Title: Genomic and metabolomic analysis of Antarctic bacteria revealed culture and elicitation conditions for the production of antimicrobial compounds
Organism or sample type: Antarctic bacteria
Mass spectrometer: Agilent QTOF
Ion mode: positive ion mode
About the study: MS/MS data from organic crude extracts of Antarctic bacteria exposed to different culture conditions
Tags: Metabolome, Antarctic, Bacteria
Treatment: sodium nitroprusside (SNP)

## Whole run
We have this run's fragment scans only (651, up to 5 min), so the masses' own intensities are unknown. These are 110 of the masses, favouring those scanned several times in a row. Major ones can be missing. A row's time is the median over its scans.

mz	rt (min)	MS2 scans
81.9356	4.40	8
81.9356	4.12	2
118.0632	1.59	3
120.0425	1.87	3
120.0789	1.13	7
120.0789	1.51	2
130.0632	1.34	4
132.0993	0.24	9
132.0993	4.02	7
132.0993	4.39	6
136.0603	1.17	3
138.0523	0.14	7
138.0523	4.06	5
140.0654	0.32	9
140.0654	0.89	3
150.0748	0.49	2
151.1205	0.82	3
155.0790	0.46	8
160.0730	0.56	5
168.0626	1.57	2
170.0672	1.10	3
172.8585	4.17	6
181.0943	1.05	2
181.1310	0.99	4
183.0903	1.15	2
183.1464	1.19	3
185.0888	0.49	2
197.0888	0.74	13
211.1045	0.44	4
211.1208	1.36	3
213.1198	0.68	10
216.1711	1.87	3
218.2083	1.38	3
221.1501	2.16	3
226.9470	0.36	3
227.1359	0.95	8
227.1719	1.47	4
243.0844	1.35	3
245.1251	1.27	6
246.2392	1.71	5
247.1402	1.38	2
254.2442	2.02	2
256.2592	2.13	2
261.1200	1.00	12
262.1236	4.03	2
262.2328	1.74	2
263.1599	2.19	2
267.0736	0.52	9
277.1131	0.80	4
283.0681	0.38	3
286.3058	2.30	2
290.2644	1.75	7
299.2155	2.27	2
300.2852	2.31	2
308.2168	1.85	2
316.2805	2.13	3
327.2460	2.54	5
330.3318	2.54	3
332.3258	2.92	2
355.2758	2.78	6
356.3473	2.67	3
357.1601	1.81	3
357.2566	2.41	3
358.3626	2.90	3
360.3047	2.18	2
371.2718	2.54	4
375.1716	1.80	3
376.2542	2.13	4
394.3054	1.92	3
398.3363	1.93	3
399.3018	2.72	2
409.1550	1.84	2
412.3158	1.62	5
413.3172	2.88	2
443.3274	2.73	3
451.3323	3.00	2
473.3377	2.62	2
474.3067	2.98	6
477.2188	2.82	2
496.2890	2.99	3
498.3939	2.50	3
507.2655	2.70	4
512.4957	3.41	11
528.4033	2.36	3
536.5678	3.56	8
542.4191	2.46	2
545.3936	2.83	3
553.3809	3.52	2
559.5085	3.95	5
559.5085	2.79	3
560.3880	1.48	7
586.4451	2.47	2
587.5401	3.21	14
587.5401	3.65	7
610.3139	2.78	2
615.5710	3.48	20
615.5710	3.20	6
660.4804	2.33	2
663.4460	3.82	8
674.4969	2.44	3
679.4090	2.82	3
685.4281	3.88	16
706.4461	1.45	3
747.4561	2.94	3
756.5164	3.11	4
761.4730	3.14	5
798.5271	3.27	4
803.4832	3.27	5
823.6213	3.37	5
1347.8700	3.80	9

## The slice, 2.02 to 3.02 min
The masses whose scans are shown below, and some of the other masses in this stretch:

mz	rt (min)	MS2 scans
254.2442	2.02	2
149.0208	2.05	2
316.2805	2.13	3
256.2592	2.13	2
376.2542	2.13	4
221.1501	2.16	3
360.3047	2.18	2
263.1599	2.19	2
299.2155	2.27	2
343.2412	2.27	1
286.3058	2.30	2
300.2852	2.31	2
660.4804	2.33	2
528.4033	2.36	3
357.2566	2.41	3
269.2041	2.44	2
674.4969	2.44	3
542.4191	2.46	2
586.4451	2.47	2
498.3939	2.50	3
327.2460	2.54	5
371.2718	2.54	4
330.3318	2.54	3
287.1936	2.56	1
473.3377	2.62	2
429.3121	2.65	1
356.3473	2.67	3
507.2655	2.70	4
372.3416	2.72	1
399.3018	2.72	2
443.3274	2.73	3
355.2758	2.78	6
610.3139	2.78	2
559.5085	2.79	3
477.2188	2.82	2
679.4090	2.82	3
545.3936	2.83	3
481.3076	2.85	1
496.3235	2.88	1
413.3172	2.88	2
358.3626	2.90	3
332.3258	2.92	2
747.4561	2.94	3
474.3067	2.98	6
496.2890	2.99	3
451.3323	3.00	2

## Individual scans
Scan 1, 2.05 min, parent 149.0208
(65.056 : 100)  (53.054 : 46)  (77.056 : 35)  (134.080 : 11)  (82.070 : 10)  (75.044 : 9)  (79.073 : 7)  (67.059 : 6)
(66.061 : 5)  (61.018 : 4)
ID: No annotation.

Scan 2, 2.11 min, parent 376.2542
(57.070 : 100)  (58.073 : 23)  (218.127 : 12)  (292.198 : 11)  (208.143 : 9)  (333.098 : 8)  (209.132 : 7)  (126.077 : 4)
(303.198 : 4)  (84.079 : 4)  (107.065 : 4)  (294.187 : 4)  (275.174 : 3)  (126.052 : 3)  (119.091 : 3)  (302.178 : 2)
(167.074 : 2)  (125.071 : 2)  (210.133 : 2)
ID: Tentatively CC(C)(C)C(=O)Nc1cc(NC(=O)C(C)(C)C)cc(NC(=O)C(C)(C)C)c1 (C21H33N3O3, [M+H]+). This scan alone may not settle the call. Estimated probability 0.57.
Assigned peaks: 57.070 C4H9+ | 84.079 C5H10N+ | 208.143 C11H18N3O+ (C10H16O2 lost) | 218.127 C12H16N3O+ (C9H18O2 lost)
Structure candidates for C21H33N3O3 [M+H]+, most likely first: CC(C)(C)C(=O)Nc1cc(NC(=O)C(C)(C)C)cc(NC(=O)C(C)(C)C)c1 (57%) | none of these (43%)

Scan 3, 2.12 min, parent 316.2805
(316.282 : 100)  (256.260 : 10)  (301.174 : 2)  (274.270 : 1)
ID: Ion formula C18H38NO3+; adduct and structure open. This scan alone may not settle the call.

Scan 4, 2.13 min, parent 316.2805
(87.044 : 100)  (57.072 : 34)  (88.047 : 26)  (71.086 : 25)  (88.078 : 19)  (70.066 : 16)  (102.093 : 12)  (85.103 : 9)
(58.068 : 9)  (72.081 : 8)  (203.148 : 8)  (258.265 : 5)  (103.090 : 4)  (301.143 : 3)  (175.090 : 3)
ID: Ion formula C18H38NO3+; adduct and structure open. This scan alone may not settle the call. Estimated probability 0.94.
Assigned peaks: 70.066 C4H8N+ | 71.086 C5H11+ | 72.081 C4H10N+ | 87.044 C4H7O2+

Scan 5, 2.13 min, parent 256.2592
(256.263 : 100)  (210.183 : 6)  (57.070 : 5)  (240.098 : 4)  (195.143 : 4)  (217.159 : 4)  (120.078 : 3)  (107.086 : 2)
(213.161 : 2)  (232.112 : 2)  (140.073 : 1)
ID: Not annotated.

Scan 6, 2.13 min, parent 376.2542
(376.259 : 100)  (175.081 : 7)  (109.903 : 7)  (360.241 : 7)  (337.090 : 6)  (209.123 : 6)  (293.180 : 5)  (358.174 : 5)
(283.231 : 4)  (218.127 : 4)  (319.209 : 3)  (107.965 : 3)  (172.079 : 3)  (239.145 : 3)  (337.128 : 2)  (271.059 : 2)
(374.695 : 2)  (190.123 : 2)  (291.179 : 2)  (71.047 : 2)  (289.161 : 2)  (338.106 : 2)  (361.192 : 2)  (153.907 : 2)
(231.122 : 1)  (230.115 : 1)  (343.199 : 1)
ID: Ion formula probably C21H34N3O3+. This scan alone may not settle the call.

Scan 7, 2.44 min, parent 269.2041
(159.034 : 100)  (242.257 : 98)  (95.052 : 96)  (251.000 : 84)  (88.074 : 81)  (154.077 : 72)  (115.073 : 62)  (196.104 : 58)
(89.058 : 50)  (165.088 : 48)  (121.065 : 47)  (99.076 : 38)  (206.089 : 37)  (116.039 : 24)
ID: No annotation.

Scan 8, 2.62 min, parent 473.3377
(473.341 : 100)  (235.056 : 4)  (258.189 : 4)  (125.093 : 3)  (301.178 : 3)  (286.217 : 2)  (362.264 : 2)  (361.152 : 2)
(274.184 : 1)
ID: Ion formula probably C24H50NaO7+. Another ion of the same compound would help confirm this.

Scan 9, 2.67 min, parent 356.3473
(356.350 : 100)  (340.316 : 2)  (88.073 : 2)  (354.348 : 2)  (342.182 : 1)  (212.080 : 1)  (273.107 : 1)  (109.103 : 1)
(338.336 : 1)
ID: Ion formula probably C22H46NO2+. This scan alone may not settle the call.

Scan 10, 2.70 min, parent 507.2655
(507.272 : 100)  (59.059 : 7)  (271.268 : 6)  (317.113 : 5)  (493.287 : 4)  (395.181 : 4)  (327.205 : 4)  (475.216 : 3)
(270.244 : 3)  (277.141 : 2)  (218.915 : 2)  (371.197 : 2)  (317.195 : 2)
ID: Ion formula probably C29H40NaO6+. This scan alone may not settle the call.

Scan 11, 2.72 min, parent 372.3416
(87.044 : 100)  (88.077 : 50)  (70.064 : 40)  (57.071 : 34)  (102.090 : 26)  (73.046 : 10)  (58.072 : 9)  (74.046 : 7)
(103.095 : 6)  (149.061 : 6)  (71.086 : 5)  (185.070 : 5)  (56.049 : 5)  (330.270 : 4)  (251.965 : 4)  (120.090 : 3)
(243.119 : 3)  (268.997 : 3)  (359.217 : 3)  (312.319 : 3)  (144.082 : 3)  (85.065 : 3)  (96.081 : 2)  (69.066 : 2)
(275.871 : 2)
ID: Ion formula probably C22H46NO3+. This scan alone may not settle the call. Estimated probability 0.73.
Assigned peaks: 56.049 C3H6N+ | 57.071 C4H9+ | 70.064 C4H8N+ | 71.086 C5H11+ | 87.044 C4H7O2+ | 88.077 C4H10NO+ | 102.090 C5H12NO+

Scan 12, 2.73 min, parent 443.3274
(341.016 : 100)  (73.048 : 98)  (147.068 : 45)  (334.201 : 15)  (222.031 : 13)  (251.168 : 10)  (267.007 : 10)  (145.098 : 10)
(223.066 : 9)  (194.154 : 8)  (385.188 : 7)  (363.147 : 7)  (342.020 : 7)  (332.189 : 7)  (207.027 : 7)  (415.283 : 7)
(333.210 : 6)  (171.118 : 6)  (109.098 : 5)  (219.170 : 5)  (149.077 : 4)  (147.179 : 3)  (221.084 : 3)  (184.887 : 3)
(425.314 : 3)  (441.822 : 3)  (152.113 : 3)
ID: Likely siloxane background ion. This scan alone may not settle the call. Estimated probability 0.93.

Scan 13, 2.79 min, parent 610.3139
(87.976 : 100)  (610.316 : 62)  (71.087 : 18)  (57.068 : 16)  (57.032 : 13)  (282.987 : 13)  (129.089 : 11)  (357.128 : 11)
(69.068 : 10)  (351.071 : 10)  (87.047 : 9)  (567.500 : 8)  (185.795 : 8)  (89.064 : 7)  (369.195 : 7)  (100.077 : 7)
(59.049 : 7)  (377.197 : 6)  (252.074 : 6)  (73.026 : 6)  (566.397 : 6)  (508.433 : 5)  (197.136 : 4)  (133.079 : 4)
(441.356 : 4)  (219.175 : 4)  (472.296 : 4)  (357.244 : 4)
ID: Low-mass fragments fit 100.077 C5H10NO+, 59.049 C3H7O+, 57.068 C4H9+, 57.032 C3H5O+.

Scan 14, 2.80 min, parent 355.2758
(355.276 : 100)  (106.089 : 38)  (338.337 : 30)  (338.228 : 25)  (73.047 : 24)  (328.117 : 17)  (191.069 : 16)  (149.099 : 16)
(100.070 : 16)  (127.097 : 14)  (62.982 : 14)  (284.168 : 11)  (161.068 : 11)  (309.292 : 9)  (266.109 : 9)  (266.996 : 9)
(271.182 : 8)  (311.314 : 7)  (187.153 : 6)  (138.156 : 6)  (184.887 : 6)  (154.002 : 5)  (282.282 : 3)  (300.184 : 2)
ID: Likely siloxane background ion. This scan alone may not settle the call. Estimated probability 0.93.

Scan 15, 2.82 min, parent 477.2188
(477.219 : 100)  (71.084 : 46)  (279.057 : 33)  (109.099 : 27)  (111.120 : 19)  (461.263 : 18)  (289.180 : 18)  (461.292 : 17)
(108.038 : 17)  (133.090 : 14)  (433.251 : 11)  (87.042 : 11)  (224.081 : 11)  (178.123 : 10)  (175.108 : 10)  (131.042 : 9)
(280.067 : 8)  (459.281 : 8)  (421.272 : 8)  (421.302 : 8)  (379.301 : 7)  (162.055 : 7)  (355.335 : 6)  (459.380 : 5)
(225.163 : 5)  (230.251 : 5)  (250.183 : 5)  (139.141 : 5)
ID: Ion formula probably C27H34NaO6+. This scan alone may not settle the call.

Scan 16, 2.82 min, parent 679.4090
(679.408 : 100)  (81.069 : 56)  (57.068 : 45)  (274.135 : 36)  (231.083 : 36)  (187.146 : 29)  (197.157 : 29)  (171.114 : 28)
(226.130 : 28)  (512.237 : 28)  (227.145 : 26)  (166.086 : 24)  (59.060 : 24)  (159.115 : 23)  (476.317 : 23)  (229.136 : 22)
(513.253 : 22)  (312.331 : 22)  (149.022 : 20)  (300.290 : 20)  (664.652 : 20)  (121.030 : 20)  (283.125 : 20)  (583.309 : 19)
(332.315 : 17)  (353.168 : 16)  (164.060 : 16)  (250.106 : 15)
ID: Low-mass fragments fit 59.060 C2H7N2+, 57.068 C4H9+.

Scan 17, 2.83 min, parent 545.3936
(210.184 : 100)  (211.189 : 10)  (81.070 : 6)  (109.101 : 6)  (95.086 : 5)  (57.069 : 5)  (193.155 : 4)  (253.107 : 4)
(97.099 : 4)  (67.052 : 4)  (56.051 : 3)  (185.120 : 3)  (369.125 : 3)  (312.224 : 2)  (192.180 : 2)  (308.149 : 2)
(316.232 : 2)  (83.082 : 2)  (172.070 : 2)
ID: Ion formula probably C32H53N2O5+. Estimated probability 0.54.
Assigned peaks: 57.069 C4H9+ | 81.070 C6H9+ | 95.086 C7H11+ | 109.101 C8H13+ | 193.155 C8H21N2O3+ | 210.184 C13H24NO+ | 253.107 C13H17O5+
Structure candidates for C32H52N2O5 [M+H]+, most likely first: COCCCCC(O)(c1cccc(C(=O)OC)c1)C1CCCN(C(=O)CC(CC2CCCCC2)CN(C)C)C1 (23%) | none of these (77%)

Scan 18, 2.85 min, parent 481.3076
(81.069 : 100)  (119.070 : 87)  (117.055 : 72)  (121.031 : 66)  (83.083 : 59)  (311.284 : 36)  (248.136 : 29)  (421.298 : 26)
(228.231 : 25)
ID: C25H46NaO7+; most likely C25H46O7 as [M+Na]+. No structure assigned. This scan alone may not settle the call. Estimated probability 0.89.
Assigned peaks: 81.069 C6H9+ | 117.055 C5H9O3+ | 119.070 C5H11O3+
Structure candidates for C25H46O7 [M+Na]+, most likely first: CCCCCCCCCCCCCCCC(CC(=O)OC(CO)COC(C)=O)OC(C)=O (13%) | none of these (87%)

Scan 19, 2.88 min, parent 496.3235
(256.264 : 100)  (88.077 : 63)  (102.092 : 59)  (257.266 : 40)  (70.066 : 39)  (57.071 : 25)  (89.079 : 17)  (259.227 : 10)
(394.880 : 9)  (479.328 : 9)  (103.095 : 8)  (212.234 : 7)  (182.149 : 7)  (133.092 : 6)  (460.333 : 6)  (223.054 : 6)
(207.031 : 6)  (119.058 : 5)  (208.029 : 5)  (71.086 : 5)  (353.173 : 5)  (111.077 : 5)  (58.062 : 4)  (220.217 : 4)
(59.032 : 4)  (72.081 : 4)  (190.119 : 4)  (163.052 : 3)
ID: Low-mass fragments fit 88.077 C4H10NO+, 70.066 C4H8N+, 57.071 C4H9+.

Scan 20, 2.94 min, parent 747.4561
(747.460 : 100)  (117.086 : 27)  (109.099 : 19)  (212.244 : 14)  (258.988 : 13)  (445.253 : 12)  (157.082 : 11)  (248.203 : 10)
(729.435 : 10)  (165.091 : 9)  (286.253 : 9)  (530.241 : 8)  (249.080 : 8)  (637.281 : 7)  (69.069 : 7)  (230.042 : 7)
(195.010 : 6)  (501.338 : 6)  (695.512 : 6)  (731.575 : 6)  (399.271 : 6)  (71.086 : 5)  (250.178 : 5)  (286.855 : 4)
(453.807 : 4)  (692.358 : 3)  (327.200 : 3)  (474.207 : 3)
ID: Ion formula probably C40H68NaO11+. This scan alone may not settle the call.

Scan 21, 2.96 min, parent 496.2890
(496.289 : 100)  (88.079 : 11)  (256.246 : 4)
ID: Ion formula probably C28H44NNaO3P+. Another ion of the same compound would help confirm this.

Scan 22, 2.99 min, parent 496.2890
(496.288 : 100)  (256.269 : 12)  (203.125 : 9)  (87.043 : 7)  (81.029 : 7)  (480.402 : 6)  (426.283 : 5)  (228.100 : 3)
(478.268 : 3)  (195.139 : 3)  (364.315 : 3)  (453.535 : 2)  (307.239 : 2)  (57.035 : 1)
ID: Ion formula probably C28H44NNaO3P+. Another ion of the same compound would help confirm this.

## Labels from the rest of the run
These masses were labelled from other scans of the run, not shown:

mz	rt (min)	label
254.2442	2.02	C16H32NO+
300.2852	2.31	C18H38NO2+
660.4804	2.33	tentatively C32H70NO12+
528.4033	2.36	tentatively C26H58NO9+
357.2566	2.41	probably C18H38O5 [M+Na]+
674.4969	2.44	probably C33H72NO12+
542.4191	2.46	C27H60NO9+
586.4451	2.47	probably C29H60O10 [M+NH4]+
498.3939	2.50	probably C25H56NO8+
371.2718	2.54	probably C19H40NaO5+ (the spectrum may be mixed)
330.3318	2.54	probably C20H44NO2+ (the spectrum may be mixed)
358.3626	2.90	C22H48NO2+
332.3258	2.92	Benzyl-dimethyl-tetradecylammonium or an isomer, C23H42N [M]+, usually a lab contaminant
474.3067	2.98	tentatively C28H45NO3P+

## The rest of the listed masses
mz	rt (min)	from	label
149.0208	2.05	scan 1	not assigned
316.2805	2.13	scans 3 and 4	probably C18H38NO3+
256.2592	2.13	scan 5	not assigned
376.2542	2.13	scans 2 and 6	tentatively CC(C)(C)C(=O)Nc1cc(NC(=O)C(C)(C)C)cc(NC(=O)C(C)(C)C)c1, C21H33N3O3 [M+H]+, usually a lab contaminant
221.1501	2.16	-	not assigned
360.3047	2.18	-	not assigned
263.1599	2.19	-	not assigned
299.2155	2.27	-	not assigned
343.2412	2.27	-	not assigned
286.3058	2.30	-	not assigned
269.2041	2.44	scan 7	not assigned
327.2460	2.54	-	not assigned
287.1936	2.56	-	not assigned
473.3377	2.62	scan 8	tentatively C24H50NaO7+
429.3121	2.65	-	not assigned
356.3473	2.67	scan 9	tentatively C22H46NO2+
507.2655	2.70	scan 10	tentatively C29H40NaO6+
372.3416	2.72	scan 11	tentatively C22H46NO3+
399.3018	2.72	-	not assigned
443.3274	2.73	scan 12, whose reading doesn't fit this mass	not assigned
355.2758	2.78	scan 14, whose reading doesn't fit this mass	not assigned
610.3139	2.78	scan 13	not assigned
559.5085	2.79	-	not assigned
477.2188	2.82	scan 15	tentatively C27H34NaO6+
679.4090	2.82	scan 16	not assigned
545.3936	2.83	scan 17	tentatively C32H53N2O5+
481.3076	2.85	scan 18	probably C25H46O7 [M+Na]+
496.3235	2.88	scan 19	not assigned
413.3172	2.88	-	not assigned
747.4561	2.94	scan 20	tentatively C40H68NaO11+
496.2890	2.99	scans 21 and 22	tentatively C28H44NNaO3P+
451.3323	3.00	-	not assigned